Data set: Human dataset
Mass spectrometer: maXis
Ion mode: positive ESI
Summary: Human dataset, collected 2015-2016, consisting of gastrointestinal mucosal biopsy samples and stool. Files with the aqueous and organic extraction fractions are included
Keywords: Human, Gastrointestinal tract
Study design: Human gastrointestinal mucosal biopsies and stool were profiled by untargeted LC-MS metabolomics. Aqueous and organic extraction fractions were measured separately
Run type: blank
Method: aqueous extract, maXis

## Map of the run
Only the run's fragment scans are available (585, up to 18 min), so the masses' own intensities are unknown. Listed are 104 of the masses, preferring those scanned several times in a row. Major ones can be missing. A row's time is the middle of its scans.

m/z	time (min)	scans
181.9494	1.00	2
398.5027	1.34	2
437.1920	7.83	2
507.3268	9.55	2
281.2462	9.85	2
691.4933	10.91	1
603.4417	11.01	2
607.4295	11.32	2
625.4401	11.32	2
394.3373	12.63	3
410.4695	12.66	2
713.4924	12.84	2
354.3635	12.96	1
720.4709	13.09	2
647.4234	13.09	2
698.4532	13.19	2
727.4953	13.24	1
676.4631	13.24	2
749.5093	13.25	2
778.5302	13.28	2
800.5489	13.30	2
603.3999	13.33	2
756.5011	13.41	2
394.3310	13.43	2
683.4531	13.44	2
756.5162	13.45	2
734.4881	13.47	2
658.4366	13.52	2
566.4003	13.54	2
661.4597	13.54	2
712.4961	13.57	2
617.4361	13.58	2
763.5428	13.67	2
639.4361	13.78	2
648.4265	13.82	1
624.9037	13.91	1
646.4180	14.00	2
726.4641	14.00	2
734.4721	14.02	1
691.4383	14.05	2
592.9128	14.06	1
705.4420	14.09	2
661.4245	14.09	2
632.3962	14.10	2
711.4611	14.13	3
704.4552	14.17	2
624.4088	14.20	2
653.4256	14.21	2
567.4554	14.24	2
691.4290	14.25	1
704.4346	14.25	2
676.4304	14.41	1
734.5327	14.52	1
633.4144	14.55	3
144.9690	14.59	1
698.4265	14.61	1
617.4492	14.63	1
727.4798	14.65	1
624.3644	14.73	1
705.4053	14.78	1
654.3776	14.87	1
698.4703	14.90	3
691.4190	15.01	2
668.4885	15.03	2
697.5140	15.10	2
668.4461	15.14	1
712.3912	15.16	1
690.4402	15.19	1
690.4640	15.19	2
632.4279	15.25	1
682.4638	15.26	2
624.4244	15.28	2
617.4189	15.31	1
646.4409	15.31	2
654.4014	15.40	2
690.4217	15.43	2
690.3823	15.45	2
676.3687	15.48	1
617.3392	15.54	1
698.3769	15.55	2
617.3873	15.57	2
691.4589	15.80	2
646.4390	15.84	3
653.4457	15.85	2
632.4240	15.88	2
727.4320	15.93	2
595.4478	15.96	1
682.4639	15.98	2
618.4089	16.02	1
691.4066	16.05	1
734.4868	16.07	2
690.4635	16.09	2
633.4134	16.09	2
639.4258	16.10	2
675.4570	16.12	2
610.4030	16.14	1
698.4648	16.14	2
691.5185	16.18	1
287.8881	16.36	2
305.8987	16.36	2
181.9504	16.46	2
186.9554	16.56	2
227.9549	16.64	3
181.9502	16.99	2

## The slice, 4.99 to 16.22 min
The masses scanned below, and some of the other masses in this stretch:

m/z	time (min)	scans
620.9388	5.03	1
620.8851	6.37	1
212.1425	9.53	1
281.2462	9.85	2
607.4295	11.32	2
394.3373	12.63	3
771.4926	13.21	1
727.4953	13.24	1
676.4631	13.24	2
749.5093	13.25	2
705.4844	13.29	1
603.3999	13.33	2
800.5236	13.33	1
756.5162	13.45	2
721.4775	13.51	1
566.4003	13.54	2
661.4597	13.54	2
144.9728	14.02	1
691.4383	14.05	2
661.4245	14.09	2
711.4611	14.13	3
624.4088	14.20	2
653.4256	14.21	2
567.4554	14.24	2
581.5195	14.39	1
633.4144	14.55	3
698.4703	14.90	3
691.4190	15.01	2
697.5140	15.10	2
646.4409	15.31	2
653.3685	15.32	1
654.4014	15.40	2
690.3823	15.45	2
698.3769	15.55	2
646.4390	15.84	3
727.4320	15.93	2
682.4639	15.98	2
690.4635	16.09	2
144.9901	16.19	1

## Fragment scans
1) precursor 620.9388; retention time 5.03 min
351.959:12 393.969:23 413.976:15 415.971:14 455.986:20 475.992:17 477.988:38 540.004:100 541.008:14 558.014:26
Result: Reads as inorganic or metal-containing ion. Estimated probability 0.80.

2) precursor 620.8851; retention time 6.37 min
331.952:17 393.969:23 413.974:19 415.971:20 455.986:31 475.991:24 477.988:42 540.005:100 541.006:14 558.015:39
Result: Reads as inorganic or metal-containing ion. Estimated probability 0.80.

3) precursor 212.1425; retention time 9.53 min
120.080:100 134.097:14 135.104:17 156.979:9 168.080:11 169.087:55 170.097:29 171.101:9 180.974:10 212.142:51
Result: Ion C15H18N+, likely [M+H]+ of C15H17N; structure open. Estimated probability 0.98.
Peak formulas, by exact mass:
120.080 C8H10N+ (C7H8 lost)
134.097 C9H12N+ (C6H6 lost)
168.080 C12H10N+ (C3H8 lost)
170.097 C12H12N+ (C3H6 lost)
212.142 C15H18N+ (precursor)

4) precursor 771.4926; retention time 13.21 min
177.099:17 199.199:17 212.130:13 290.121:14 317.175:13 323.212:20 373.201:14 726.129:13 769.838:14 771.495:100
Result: Ion formula C43H73NaO8P+; adduct and structure open. Another ion of the same compound would help confirm this. Estimated probability 0.92.
Peak formulas, by exact mass:
317.175 C19H25O4+
373.201 C22H29O5+
771.495 C43H73NaO8P+ (precursor)

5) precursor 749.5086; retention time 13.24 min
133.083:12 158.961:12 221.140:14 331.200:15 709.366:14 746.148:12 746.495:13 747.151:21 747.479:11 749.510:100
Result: Tentative composition C39H75NO10P+. What was isolated is the M+1 isotope of that ion.

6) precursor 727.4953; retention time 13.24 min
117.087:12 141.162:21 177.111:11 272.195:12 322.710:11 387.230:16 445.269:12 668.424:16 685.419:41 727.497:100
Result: Losses from the precursor: C3H9N to 668.424. By mass alone: 141.162 C10H21+.

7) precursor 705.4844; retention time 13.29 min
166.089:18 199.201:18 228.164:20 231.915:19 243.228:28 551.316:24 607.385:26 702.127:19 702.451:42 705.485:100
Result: Tentative composition C39H71NaO7P+. Another ion of the same compound would help confirm this.

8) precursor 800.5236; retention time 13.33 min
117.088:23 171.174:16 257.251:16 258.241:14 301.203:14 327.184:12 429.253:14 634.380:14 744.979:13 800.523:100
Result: Tentative composition C44H76NNaO8P+. Another ion of the same compound would help confirm this.

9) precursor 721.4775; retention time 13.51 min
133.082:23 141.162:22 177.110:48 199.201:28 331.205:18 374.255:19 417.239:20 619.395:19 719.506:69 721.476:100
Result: By mass alone: 141.162 C10H21+.

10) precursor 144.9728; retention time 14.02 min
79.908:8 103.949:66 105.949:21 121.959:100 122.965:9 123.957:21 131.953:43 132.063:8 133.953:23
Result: Reads as inorganic or metal-containing ion. Estimated probability 0.80.

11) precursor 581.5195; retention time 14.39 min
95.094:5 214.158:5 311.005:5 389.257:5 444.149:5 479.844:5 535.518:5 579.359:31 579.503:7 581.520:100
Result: No annotation.

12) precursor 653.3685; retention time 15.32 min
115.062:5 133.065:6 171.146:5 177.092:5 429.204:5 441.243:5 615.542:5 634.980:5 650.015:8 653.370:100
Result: Tentative composition C39H49N4O5+.

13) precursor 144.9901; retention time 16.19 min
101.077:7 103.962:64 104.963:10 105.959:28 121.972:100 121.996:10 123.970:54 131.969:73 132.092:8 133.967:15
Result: Reads as inorganic or metal-containing ion. Estimated probability 0.80.

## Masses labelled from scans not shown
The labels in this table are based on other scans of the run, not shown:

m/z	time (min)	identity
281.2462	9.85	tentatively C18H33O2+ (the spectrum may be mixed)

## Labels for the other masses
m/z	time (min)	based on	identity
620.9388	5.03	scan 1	probably an inorganic or metal-containing ion
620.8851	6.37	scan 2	probably an inorganic or metal-containing ion
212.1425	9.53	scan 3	probably C15H17N [M+H]+
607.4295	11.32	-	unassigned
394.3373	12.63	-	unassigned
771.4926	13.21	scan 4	probably C43H73NaO8P+
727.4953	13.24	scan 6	unassigned
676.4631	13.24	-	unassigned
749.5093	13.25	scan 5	perhaps an isotope peak of C39H75NO10P+
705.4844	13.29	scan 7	tentatively C39H71NaO7P+
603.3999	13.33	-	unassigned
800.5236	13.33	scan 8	tentatively C44H76NNaO8P+
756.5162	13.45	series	likely an ethoxylated polymer, in a series with steps of C2H4O
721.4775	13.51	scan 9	unassigned
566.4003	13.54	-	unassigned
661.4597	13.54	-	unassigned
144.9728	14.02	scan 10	probably an inorganic or metal-containing ion
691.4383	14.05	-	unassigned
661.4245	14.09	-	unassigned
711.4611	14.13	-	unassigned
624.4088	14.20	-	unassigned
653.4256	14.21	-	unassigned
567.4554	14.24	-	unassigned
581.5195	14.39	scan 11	unassigned
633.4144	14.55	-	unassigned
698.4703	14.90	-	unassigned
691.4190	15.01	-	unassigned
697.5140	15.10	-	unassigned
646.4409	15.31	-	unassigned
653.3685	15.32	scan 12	tentatively C39H49N4O5+
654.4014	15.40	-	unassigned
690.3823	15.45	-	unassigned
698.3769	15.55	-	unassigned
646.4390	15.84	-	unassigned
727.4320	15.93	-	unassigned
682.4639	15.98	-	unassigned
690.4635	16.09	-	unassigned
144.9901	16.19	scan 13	probably an inorganic or metal-containing ion